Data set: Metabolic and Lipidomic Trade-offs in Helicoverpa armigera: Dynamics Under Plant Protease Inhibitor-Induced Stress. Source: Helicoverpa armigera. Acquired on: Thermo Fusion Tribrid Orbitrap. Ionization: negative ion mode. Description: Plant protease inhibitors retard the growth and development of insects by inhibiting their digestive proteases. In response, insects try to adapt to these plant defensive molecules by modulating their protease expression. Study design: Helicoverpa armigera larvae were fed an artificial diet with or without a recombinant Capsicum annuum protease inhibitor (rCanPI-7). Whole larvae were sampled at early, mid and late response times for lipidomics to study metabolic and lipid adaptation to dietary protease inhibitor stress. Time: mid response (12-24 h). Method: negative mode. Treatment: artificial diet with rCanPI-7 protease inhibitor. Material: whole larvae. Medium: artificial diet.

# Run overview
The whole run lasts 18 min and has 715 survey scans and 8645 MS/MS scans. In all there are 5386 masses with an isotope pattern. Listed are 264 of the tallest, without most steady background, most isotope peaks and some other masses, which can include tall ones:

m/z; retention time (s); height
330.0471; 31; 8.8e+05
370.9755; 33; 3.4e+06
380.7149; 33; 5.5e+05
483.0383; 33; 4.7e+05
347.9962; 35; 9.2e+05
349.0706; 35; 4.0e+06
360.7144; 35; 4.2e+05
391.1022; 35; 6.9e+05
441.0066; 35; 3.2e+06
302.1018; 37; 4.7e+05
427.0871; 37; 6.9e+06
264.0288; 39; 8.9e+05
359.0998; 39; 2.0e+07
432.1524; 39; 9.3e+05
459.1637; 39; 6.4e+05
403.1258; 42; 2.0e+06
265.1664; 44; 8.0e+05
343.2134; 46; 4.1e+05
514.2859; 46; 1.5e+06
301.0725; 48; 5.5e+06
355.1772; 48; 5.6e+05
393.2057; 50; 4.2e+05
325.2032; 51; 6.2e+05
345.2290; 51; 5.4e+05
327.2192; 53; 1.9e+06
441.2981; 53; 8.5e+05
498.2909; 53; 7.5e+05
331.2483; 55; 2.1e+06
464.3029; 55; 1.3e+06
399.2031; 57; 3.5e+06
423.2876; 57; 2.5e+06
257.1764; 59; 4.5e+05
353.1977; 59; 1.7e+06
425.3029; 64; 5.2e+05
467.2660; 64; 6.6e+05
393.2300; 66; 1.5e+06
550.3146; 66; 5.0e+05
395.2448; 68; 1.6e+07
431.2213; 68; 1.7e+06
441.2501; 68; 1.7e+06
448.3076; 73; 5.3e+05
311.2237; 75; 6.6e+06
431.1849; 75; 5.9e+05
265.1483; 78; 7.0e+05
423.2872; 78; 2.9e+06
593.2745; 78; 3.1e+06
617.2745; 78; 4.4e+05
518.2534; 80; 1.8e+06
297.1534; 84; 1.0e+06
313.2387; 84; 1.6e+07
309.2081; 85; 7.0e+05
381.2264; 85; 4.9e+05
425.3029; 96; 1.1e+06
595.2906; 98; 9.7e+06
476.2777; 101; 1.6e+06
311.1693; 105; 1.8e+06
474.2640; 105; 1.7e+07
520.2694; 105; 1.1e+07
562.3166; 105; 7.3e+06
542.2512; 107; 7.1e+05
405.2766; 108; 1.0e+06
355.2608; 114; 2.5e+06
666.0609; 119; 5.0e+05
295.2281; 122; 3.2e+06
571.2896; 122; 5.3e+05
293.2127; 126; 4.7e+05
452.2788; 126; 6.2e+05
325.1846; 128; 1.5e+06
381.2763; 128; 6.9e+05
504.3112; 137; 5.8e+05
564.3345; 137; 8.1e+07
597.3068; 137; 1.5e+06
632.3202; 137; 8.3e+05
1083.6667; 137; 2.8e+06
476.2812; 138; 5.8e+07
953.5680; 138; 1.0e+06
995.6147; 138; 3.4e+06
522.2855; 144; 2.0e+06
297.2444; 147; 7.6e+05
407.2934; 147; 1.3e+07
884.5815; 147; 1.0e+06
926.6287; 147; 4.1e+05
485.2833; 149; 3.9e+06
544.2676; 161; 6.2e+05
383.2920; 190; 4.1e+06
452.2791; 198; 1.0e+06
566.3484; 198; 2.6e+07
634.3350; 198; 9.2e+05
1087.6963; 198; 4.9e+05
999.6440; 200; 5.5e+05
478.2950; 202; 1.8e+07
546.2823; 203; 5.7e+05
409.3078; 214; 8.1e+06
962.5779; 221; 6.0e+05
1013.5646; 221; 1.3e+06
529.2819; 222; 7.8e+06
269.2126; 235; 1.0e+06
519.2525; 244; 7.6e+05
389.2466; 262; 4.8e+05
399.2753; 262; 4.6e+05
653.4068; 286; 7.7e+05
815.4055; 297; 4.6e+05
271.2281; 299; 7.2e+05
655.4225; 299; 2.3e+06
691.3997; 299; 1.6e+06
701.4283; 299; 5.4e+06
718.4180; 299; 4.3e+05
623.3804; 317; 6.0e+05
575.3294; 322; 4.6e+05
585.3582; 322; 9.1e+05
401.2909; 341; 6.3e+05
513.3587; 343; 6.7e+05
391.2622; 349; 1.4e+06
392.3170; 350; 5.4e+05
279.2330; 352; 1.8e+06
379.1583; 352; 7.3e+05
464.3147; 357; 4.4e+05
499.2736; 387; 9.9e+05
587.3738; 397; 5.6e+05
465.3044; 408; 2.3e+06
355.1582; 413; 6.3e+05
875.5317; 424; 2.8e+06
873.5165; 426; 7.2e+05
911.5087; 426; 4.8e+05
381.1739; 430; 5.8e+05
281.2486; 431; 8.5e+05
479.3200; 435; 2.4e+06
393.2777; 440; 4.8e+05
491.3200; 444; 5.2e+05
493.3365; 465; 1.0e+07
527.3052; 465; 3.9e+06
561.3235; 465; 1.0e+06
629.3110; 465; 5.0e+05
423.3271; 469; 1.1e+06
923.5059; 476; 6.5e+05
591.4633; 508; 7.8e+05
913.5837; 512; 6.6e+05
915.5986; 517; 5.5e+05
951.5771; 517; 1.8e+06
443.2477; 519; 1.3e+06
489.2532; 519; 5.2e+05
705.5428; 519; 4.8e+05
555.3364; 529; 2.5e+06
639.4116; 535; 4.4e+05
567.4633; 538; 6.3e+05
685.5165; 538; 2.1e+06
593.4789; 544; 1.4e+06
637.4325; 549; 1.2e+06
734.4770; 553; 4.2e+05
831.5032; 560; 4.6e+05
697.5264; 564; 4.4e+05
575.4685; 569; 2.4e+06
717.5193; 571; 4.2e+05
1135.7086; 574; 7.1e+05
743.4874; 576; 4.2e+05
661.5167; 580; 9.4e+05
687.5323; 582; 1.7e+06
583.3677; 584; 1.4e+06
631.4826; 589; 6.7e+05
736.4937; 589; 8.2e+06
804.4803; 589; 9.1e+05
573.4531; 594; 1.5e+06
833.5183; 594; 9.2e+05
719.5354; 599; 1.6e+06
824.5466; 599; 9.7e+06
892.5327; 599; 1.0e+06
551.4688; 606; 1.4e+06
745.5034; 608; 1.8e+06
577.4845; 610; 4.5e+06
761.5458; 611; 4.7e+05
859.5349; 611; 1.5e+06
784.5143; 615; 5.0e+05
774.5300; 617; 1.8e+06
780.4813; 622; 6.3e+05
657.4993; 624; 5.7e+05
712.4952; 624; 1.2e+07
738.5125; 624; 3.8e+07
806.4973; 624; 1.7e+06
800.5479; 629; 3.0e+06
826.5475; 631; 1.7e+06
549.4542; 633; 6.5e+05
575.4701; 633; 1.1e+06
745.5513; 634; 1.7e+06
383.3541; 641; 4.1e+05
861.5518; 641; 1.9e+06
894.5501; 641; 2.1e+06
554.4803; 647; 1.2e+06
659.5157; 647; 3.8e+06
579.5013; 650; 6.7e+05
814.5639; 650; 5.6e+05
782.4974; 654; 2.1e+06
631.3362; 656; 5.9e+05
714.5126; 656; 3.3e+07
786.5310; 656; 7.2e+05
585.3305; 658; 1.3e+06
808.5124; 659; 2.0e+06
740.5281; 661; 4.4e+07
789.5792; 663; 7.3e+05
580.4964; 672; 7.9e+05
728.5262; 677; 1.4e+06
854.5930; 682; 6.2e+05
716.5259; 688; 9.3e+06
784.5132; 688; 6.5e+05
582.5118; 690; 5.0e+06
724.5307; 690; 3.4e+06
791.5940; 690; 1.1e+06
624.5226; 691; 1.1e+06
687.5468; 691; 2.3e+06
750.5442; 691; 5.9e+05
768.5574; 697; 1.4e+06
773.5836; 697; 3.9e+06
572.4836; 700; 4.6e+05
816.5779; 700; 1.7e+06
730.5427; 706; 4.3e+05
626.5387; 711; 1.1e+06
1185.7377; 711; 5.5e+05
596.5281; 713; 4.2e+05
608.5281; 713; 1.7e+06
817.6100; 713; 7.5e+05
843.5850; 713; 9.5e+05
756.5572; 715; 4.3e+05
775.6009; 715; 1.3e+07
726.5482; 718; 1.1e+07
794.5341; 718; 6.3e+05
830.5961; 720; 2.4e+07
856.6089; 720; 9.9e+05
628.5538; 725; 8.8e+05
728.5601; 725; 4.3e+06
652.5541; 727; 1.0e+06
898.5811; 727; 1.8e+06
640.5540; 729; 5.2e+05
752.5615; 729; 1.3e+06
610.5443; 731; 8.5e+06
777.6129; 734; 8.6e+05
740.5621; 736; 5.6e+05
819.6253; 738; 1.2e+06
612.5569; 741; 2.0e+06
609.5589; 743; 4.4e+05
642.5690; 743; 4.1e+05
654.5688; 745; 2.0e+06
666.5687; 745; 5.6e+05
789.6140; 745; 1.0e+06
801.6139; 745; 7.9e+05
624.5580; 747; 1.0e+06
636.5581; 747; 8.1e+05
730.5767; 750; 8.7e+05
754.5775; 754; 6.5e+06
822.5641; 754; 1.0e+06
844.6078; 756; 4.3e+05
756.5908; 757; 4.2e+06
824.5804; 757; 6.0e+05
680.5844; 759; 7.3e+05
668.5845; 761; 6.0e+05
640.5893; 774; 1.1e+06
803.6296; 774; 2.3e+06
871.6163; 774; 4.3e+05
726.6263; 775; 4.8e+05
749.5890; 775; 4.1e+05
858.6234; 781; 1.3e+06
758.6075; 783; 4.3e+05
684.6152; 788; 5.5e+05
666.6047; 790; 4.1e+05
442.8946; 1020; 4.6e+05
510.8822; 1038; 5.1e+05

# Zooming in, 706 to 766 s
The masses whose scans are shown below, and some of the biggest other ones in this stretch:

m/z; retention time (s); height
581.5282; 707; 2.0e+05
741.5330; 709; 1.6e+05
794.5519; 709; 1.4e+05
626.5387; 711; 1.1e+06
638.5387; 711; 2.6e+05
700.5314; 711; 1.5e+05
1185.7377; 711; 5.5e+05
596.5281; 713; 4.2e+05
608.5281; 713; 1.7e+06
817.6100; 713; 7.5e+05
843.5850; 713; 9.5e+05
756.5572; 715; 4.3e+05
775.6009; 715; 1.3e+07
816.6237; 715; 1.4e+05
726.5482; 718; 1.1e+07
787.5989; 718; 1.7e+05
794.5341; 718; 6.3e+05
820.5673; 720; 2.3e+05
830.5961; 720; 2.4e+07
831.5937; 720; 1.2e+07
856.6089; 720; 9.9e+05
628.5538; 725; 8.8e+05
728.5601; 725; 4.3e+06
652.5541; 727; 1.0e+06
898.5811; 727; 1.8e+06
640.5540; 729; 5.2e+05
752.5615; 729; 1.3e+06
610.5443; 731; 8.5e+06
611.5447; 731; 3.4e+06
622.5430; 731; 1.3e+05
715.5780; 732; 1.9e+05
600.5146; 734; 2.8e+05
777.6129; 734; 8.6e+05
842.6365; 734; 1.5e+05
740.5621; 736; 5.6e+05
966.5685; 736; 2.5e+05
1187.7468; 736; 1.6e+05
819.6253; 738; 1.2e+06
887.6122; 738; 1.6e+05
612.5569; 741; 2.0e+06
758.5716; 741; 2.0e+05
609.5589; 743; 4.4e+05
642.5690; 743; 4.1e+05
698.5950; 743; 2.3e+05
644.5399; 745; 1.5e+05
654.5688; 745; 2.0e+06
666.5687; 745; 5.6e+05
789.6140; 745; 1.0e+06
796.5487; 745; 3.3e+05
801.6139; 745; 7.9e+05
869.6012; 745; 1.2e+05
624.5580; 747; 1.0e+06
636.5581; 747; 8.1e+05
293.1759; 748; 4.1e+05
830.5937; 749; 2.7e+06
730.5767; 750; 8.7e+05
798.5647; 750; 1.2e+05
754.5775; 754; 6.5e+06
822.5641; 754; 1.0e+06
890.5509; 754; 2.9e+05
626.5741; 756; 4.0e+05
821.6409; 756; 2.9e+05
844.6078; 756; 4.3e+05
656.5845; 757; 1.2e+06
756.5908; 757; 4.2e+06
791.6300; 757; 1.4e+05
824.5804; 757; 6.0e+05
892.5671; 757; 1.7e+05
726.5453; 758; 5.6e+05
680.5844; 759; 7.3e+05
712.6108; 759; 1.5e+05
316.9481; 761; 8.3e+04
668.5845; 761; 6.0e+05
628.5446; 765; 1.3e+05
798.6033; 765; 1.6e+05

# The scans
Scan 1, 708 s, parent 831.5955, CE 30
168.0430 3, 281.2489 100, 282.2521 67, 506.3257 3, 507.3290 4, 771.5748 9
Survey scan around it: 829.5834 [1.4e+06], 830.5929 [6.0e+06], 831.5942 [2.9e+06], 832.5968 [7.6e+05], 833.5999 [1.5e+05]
Likely formula C44H84NO8P ([M+HCOO]-, ion C45H85NO10P-). Class: Glycerophospholipids. What was isolated is the M+1 isotope of that ion.

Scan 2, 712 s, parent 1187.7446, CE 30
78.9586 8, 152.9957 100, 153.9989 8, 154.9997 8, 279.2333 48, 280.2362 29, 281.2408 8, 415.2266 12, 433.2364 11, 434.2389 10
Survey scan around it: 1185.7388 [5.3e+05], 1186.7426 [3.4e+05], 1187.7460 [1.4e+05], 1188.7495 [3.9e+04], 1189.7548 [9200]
Ion formula probably C63H111O16P2-. What was isolated is the M+2 isotope of that ion.

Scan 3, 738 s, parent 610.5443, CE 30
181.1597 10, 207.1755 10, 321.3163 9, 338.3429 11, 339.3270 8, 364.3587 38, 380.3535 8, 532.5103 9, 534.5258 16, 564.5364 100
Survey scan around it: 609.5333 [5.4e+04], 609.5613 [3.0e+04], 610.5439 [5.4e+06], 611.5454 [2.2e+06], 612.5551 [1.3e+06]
The ion is C37H72NO5-. Class: Sphingolipids.
Fragment ions:
- 564.5364 C36H70NO3-
- 534.5258 C35H68NO2-
- 532.5103 C35H66NO2-
- 380.3535 C24H46NO2-
- 364.3587 C24H46NO-
- 339.3270 C22H43O2-
- 338.3429 C22H44NO-
- 321.3163 C22H41O-
- 207.1755 C14H23O-
- 181.1597 C12H21O-

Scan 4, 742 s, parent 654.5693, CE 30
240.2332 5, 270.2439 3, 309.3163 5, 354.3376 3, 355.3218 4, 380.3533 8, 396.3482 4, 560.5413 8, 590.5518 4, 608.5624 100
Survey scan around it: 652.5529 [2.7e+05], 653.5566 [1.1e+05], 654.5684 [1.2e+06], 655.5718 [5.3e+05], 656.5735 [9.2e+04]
The ion is C39H76NO6-.
Fragment ions:
- 608.5624 C38H74NO4-
- 590.5518 C38H72NO3-
- 560.5413 C37H70NO2-
- 396.3482 C24H46NO3-
- 380.3533 C24H46NO2-
- 355.3218 C22H43O3-
- 309.3163 C21H41O-
- 240.2332 C15H30NO-

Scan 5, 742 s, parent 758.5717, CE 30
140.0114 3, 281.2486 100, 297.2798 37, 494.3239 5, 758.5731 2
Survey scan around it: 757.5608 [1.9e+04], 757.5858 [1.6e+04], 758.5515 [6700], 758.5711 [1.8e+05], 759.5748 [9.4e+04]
Level 3: PE 18:1_19:0 | C42H82NO8P | [M-H]-.
Fragment ions:
- 758.5731 C42H81NO8P- precursor
- 494.3239 C24H49NO7P-
- 297.2798 C19H37O2-
- 281.2486 C18H33O2-

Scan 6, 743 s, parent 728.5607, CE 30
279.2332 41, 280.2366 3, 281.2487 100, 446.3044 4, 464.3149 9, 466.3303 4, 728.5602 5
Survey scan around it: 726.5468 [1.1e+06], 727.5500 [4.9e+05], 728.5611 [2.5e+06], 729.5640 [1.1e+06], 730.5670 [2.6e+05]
Likely formula C41H80NO7P ([M-H]-, ion C41H79NO7P-). Class: Glycerophospholipids.
Fragment ions:
- 728.5602 C41H79NO7P- precursor
- 464.3149 C23H47NO6P-
- 446.3044 C23H45NO5P-
- 281.2487 C18H33O2-
- 279.2332 C18H31O2-

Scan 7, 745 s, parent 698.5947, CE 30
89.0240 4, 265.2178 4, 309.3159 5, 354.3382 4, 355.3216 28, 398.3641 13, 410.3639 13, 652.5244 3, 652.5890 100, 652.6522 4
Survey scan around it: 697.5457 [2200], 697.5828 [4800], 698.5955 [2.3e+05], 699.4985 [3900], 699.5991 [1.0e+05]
The ion is C41H80NO7-. Class: Sphingolipids.
Fragment ions:
- 652.5890 C40H78NO5-
- 410.3639 C25H48NO3-
- 398.3641 C24H48NO3-
- 355.3216 C22H43O3-
- 309.3159 C21H41O-
- 265.2178 C17H29O2-
- 89.0240 C3H5O3-

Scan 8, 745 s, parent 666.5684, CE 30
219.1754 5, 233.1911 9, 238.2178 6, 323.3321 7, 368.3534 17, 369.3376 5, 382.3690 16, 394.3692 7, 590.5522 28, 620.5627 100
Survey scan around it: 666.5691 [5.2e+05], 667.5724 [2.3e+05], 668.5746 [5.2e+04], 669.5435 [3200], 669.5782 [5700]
The ion is C40H76NO6-. Class: Fatty Acyls.
Fragment ions:
- 620.5627 C39H74NO4-
- 590.5522 C38H72NO3-
- 394.3692 C25H48NO2-
- 382.3690 C24H48NO2-
- 369.3376 C23H45O3-
- 368.3534 C23H46NO2-
- 323.3321 C22H43O-
- 238.2178 C15H28NO-
- 233.1911 C16H25O-
- 219.1754 C15H23O-

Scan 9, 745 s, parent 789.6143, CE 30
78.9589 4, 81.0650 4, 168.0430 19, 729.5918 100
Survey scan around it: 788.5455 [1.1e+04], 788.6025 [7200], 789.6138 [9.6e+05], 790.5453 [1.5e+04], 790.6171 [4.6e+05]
Lipid: SM 37:1;O2 (C42H85N2O6P, [M+HCOO]-).
Fragment ions:
- 729.5918 C41H82N2O6P-
- 168.0430 C4H11NO4P-
- 78.9589 O3P-

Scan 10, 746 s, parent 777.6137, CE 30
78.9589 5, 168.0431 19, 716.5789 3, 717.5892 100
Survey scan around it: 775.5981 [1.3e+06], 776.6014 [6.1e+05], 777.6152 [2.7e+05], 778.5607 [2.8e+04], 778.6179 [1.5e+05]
Lipid: SM 36:0;O2 (C41H85N2O6P, [M+HCOO]-).
Fragment ions:
- 717.5892 C40H82N2O6P-
- 168.0431 C4H11NO4P-
- 78.9589 O3P-

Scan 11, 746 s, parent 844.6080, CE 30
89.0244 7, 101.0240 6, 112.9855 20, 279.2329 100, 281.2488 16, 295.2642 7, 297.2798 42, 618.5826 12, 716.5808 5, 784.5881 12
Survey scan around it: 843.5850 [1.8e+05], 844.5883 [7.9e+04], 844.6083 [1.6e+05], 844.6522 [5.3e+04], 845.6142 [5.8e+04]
PC 18:2_19:0, C45H86NO8P, [M+HCOO]-; phosphatidylcholine by its class-specific fragments. Chain lengths come from the fragments; sn-positions and double-bond positions are open.
Fragment ions:
- 784.5881 C44H83NO8P-
- 618.5826 C40H76NO3-
- 297.2798 C19H37O2-
- 295.2642 C19H35O2-
- 281.2488 C18H33O2-
- 279.2329 C18H31O2-
- 101.0240 C4H5O3-
- 89.0244 C3H5O3-

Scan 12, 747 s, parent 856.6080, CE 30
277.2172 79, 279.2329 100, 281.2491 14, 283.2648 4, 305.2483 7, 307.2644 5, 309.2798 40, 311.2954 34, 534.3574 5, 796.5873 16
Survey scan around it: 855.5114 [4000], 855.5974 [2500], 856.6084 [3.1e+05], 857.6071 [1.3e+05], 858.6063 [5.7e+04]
PC 38:3, C46H86NO8P, [M+HCOO]-; phosphatidylcholine by its class-specific fragments.
Fragment ions:
- 796.5873 C45H83NO8P-
- 534.3574 C27H53NO7P-
- 311.2954 C20H39O2-
- 309.2798 C20H37O2-
- 307.2644 C20H35O2-
- 305.2483 C20H33O2-
- 283.2648 C18H35O2-
- 281.2491 C18H33O2-
- 279.2329 C18H31O2-
- 277.2172 C18H29O2-

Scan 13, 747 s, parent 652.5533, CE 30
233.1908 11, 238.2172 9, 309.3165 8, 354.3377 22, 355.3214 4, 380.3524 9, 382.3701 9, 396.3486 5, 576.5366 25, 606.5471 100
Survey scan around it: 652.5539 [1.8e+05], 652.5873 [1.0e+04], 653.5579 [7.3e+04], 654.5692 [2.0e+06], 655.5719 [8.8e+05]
The ion is C39H74NO6-.
Fragment ions:
- 606.5471 C38H72NO4-
- 576.5366 C37H70NO3-
- 396.3486 C24H46NO3-
- 382.3701 C24H48NO2-
- 380.3524 C24H46NO2-
- 355.3214 C22H43O3-
- 354.3377 C22H44NO2-
- 309.3165 C21H41O-
- 238.2172 C15H28NO-
- 233.1908 C16H25O-

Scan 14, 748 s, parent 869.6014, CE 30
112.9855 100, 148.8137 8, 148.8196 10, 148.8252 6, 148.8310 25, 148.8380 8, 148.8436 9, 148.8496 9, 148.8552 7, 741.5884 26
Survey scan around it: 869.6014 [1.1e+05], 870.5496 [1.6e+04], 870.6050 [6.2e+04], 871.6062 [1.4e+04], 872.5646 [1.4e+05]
The ion is C45H87N2NaO10P-. Another ion of the same compound would help confirm this.
Fragment ions:
- 112.9855 C2H2NaO4-

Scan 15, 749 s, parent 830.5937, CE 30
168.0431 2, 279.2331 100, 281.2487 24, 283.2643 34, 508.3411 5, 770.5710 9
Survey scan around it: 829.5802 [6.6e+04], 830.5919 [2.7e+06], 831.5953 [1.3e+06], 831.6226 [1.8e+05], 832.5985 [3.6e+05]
[M+HCOO]- of PC 36:2, C44H84NO8P (rule-based lipid annotation).
Fragment ions:
- 770.5710 C43H81NO8P-
- 508.3411 C25H51NO7P-
- 283.2643 C18H35O2-
- 281.2487 C18H33O2-
- 279.2331 C18H31O2-

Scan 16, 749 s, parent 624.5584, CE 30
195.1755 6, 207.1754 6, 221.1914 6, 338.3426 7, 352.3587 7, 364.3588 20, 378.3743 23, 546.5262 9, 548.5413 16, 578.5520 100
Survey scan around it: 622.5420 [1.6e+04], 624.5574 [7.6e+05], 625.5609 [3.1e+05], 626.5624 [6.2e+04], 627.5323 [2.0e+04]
The ion is C38H74NO5-. Class: Sphingolipids.
Fragment ions:
- 578.5520 C37H72NO3-
- 548.5413 C36H70NO2-
- 546.5262 C36H68NO2-
- 378.3743 C25H48NO-
- 364.3588 C24H46NO-
- 352.3587 C23H46NO-
- 338.3426 C22H44NO-
- 221.1914 C15H25O-
- 207.1754 C14H23O-
- 195.1755 C13H23O-

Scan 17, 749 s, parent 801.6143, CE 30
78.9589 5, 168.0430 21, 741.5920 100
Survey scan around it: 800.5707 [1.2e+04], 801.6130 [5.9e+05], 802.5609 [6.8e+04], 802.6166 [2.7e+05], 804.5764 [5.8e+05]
Likely formula C43H85N2O6P ([M+HCOO]-, ion C44H86N2O8P-). Class: Sphingolipids.
Fragment ions:
- 741.5920 C42H82N2O6P-
- 168.0430 C4H11NO4P-
- 78.9589 O3P-

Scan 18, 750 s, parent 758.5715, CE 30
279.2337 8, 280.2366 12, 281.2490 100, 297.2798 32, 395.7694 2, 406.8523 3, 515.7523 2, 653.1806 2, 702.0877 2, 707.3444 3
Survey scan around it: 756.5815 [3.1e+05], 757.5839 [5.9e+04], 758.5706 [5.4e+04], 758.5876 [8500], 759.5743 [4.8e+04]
Level 3: PE 18:1_19:0 | C42H82NO8P | [M-H]-.
Fragment ions:
- 297.2798 C19H37O2-
- 281.2490 C18H33O2-
- 279.2337 C18H31O2-

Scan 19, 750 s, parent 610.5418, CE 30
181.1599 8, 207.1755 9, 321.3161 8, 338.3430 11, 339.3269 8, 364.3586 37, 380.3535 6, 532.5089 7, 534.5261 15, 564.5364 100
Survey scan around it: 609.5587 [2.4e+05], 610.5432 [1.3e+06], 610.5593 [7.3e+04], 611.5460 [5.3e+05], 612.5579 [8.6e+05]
The ion is C37H72NO5-. Class: Sphingolipids.
Fragment ions:
- 564.5364 C36H70NO3-
- 534.5261 C35H68NO2-
- 532.5089 C35H66NO2-
- 380.3535 C24H46NO2-
- 364.3586 C24H46NO-
- 339.3269 C22H43O2-
- 338.3430 C22H44NO-
- 321.3161 C22H41O-
- 207.1755 C14H23O-
- 181.1599 C12H21O-

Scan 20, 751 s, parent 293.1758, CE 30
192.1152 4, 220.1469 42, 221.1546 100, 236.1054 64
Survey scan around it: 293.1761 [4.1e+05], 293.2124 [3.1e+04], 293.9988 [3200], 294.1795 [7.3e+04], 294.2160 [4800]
Level 4: C17H25O4-.
Fragment ions:
- 236.1054 C13H16O4-•
- 221.1546 C14H21O2-
- 220.1469 C14H20O2-•

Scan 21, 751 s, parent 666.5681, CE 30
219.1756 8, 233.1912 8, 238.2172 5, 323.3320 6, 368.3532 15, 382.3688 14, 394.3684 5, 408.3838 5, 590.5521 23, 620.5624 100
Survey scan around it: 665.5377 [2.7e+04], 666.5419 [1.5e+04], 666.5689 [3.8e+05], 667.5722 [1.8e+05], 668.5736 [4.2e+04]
The ion is C40H76NO6-. Class: Fatty Acyls.
Fragment ions:
- 620.5624 C39H74NO4-
- 590.5521 C38H72NO3-
- 408.3838 C26H50NO2-
- 394.3684 C25H48NO2-
- 382.3688 C24H48NO2-
- 368.3532 C23H46NO2-
- 323.3320 C22H43O-
- 238.2172 C15H28NO-
- 233.1912 C16H25O-
- 219.1756 C15H23O-

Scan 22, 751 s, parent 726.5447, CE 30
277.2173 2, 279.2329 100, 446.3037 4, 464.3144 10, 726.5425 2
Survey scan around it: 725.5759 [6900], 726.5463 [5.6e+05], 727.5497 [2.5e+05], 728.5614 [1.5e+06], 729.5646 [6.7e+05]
Likely formula C41H78NO7P ([M-H]-, ion C41H77NO7P-). Class: Glycerophospholipids.
Fragment ions:
- 726.5425 C41H77NO7P- precursor
- 464.3144 C23H47NO6P-
- 279.2329 C18H31O2-

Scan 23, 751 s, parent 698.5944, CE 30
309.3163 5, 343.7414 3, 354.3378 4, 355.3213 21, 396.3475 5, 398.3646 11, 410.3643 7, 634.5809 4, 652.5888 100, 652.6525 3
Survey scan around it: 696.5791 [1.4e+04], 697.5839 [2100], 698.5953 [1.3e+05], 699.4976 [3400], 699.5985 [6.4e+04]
The ion is C41H80NO7-. Class: Sphingolipids.
Fragment ions:
- 652.5888 C40H78NO5-
- 634.5809 C40H76NO4-
- 410.3643 C25H48NO3-
- 398.3646 C24H48NO3-
- 396.3475 C24H46NO3-
- 355.3213 C22H43O3-
- 309.3163 C21H41O-

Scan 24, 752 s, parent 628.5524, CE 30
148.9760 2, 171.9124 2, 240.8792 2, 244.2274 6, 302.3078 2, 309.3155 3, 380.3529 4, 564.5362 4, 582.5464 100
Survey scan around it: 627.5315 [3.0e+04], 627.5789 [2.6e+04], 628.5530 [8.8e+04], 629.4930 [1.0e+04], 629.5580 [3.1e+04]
The ion is C37H74NO6-. Class: Sphingolipids.
Fragment ions:
- 582.5464 C36H72NO4-
- 380.3529 C24H46NO2-
- 244.2274 C14H30NO2-

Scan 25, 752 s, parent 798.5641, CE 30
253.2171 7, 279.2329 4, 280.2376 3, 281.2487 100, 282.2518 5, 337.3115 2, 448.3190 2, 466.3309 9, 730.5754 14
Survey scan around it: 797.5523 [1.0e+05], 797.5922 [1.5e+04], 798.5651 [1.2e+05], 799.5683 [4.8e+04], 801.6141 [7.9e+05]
The ion is C42H82NNaO9P-. Class: Glycerophospholipids. Another ion of the same compound would help confirm this.
Fragment ions:
- 466.3309 C23H49NO6P-
- 281.2487 C18H33O2-
- 279.2329 C18H31O2-
- 253.2171 C16H29O2-

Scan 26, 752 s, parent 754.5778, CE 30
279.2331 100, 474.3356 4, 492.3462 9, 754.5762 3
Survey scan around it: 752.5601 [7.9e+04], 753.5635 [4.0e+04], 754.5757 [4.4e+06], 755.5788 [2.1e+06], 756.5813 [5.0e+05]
[M-H]- of PE O-38:3, C43H82NO7P.
Fragment ions:
- 754.5762 C43H81NO7P- precursor
- 492.3462 C25H51NO6P-
- 279.2331 C18H31O2-

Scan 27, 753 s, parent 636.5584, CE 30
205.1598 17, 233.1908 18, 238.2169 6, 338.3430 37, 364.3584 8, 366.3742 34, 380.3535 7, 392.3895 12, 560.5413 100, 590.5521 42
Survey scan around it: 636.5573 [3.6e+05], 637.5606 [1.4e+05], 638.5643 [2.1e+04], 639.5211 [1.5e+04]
The ion is C39H74NO5-. Class: Fatty Acyls.
Fragment ions:
- 590.5521 C38H72NO3-
- 560.5413 C37H70NO2-
- 392.3895 C26H50NO-
- 380.3535 C24H46NO2-
- 366.3742 C24H48NO-
- 364.3584 C24H46NO-
- 338.3430 C22H44NO-
- 238.2169 C15H28NO-
- 233.1908 C16H25O-
- 205.1598 C14H21O-

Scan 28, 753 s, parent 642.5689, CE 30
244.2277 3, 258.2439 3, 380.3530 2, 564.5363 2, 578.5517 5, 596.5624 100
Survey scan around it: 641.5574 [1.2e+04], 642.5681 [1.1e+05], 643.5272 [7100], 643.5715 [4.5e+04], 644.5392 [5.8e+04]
The ion is C38H76NO6-. Class: Sphingolipids.
Fragment ions:
- 596.5624 C37H74NO4-
- 578.5517 C37H72NO3-

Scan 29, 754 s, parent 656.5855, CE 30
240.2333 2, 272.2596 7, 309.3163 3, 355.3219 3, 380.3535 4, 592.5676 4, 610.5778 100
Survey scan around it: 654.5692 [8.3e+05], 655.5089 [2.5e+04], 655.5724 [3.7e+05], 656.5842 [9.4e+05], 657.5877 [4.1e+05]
The ion is C39H78NO6-. Class: Sphingolipids.
Fragment ions:
- 610.5778 C38H76NO4-
- 380.3535 C24H46NO2-
- 272.2596 C16H34NO2-

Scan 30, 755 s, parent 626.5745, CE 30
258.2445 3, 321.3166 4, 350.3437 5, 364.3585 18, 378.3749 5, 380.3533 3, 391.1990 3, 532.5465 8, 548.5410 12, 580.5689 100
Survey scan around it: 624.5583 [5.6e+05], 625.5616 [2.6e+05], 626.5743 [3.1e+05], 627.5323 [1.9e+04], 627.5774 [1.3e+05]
The ion is C38H76NO5-. Class: Sphingolipids.
Fragment ions:
- 580.5689 C37H74NO3-
- 548.5410 C36H70NO2-
- 532.5465 C36H70NO-
- 378.3749 C25H48NO-
- 364.3585 C24H46NO-
- 350.3437 C23H44NO-

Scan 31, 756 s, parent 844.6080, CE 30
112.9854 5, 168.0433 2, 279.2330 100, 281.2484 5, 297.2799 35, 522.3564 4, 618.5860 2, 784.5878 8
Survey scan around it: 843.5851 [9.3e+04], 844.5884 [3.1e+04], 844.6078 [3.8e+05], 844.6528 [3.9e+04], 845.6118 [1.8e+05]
phosphatidylcholine; PC 18:2_19:0; C45H86NO8P; [M+HCOO]-. Chain lengths come from the fragments; sn-positions and double-bond positions are open.
Fragment ions:
- 784.5878 C44H83NO8P-
- 522.3564 C26H53NO7P-
- 297.2799 C19H37O2-
- 281.2484 C18H33O2-
- 279.2330 C18H31O2-

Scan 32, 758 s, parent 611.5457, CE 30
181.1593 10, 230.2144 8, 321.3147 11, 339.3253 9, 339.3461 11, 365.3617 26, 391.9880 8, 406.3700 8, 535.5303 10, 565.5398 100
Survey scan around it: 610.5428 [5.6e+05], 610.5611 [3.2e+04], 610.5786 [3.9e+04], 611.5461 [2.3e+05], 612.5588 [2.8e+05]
The ion is C37H72NO5-. What was isolated is the M+1 isotope of that ion.

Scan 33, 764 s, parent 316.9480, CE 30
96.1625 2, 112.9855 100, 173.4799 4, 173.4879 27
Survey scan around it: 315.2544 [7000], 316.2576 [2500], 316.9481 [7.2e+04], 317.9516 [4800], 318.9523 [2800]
Reads as inorganic or metal-containing ion. A better scan would help confirm this.

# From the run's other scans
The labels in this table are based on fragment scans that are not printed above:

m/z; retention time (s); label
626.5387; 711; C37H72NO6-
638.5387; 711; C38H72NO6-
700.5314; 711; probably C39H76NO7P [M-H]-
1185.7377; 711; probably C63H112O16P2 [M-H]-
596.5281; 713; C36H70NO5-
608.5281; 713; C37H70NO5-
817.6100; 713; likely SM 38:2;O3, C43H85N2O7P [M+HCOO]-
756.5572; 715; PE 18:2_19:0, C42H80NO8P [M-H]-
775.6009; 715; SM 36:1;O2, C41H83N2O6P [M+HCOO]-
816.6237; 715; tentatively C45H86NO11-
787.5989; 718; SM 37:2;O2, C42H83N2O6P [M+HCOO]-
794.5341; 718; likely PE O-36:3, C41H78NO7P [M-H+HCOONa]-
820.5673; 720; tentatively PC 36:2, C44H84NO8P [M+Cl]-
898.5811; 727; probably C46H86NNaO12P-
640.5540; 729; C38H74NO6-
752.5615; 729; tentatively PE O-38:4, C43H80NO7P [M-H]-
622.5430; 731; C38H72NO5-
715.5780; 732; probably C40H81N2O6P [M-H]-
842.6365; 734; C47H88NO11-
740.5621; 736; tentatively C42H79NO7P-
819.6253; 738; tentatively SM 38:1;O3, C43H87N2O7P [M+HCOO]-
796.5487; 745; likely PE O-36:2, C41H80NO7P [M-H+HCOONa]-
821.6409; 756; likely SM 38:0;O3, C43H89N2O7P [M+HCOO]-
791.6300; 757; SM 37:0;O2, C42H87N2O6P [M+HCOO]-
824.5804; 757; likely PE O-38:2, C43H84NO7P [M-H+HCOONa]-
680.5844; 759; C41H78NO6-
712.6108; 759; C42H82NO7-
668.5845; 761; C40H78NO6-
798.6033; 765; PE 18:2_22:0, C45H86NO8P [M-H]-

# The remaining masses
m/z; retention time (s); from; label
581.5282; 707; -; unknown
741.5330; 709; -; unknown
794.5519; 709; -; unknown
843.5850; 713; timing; probably [M+HCOO+HCOONa]- of the molecule that gives 775.6009 (SM 36:1;O2)
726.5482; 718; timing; probably [M-H]- of the molecule that gives 794.5341 (likely PE O-36:3)
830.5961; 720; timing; probably [M+HCOO]- of the molecule that gives 820.5673 (tentatively PC 36:2)
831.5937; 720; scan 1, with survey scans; probably an isotope peak of 830.5961
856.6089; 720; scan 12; PC 38:3, C46H86NO8P [M+HCOO]-
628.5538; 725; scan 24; C37H74NO6-
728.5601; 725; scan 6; probably C41H80NO7P [M-H]-
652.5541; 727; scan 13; C39H74NO6-
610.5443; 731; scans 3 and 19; C37H72NO5-
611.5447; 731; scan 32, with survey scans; probably an isotope peak of 610.5443
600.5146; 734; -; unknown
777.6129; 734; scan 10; SM 36:0;O2, C41H85N2O6P [M+HCOO]-
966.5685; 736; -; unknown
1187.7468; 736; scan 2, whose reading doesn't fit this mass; unknown
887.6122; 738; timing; probably [M+HCOO+HCOONa]- of the molecule that gives 819.6253 (tentatively SM 38:1;O3)
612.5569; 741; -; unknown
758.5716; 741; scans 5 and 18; PE 18:1_19:0, C42H82NO8P [M-H]-
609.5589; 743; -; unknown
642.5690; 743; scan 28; C38H76NO6-
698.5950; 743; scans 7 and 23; C41H80NO7-
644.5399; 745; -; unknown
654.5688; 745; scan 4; C39H76NO6-
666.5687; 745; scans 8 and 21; C40H76NO6-
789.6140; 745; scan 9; SM 37:1;O2, C42H85N2O6P [M+HCOO]-
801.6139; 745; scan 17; probably C43H85N2O6P [M+HCOO]-
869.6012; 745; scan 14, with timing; probably [M+HCOO+HCOONa]- of the molecule that gives 801.6139 (C43H85N2O6P)
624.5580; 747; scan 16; C38H74NO5-
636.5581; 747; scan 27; C39H74NO5-
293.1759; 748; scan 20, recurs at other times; C17H25O4- (perhaps background, or a peak's tail)
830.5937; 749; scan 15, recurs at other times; PC 36:2, C44H84NO8P [M+HCOO]- (perhaps background, or a peak's tail)
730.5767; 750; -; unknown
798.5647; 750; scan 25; probably C42H82NNaO9P-
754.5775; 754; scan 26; PE O-38:3, C43H82NO7P [M-H]-
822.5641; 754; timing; probably [M-H+HCOONa]- of the molecule that gives 754.5775 (PE O-38:3)
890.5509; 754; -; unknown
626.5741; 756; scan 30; C38H76NO5-
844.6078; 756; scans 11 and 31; PC 18:2_19:0, C45H86NO8P [M+HCOO]-
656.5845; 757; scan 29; C39H78NO6-
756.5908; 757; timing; probably [M-H]- of the molecule that gives 824.5804 (likely PE O-38:2)
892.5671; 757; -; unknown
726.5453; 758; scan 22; probably C41H78NO7P [M-H]-
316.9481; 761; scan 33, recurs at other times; probably an inorganic or metal-containing ion (perhaps background, or a peak's tail)
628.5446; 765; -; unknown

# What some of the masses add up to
- At 715 s, 2 masses probably come from one molecule, SM 36:1;O2 (C41H83N2O6P): 775.6009 [M+HCOO]- and 843.5850 [M+HCOO+HCOONa]-.
- At 718 s, 2 masses probably come from one molecule, likely PE O-36:3 (C41H78NO7P): 794.5341 [M-H+HCOONa]- and 726.5482 [M-H]-.
- At 720 s, 2 masses probably come from one molecule, tentatively PC 36:2 (C44H84NO8P): 820.5673 [M+Cl]- and 830.5961 [M+HCOO]-.
- At 738 s, 2 masses probably come from one molecule, tentatively SM 38:1;O3 (C43H87N2O7P): 819.6253 [M+HCOO]- and 887.6122 [M+HCOO+HCOONa]-.
- At 745 s, 2 masses probably come from one molecule, C43H85N2O6P: 801.6139 [M+HCOO]- and 869.6012 [M+HCOO+HCOONa]-.
- At 754 s, 2 masses probably come from one molecule, PE O-38:3 (C43H82NO7P): 754.5775 [M-H]- and 822.5641 [M-H+HCOONa]-.
- At 757 s, 2 masses probably come from one molecule, likely PE O-38:2 (C43H84NO7P): 824.5804 [M-H+HCOONa]- and 756.5908 [M-H]-.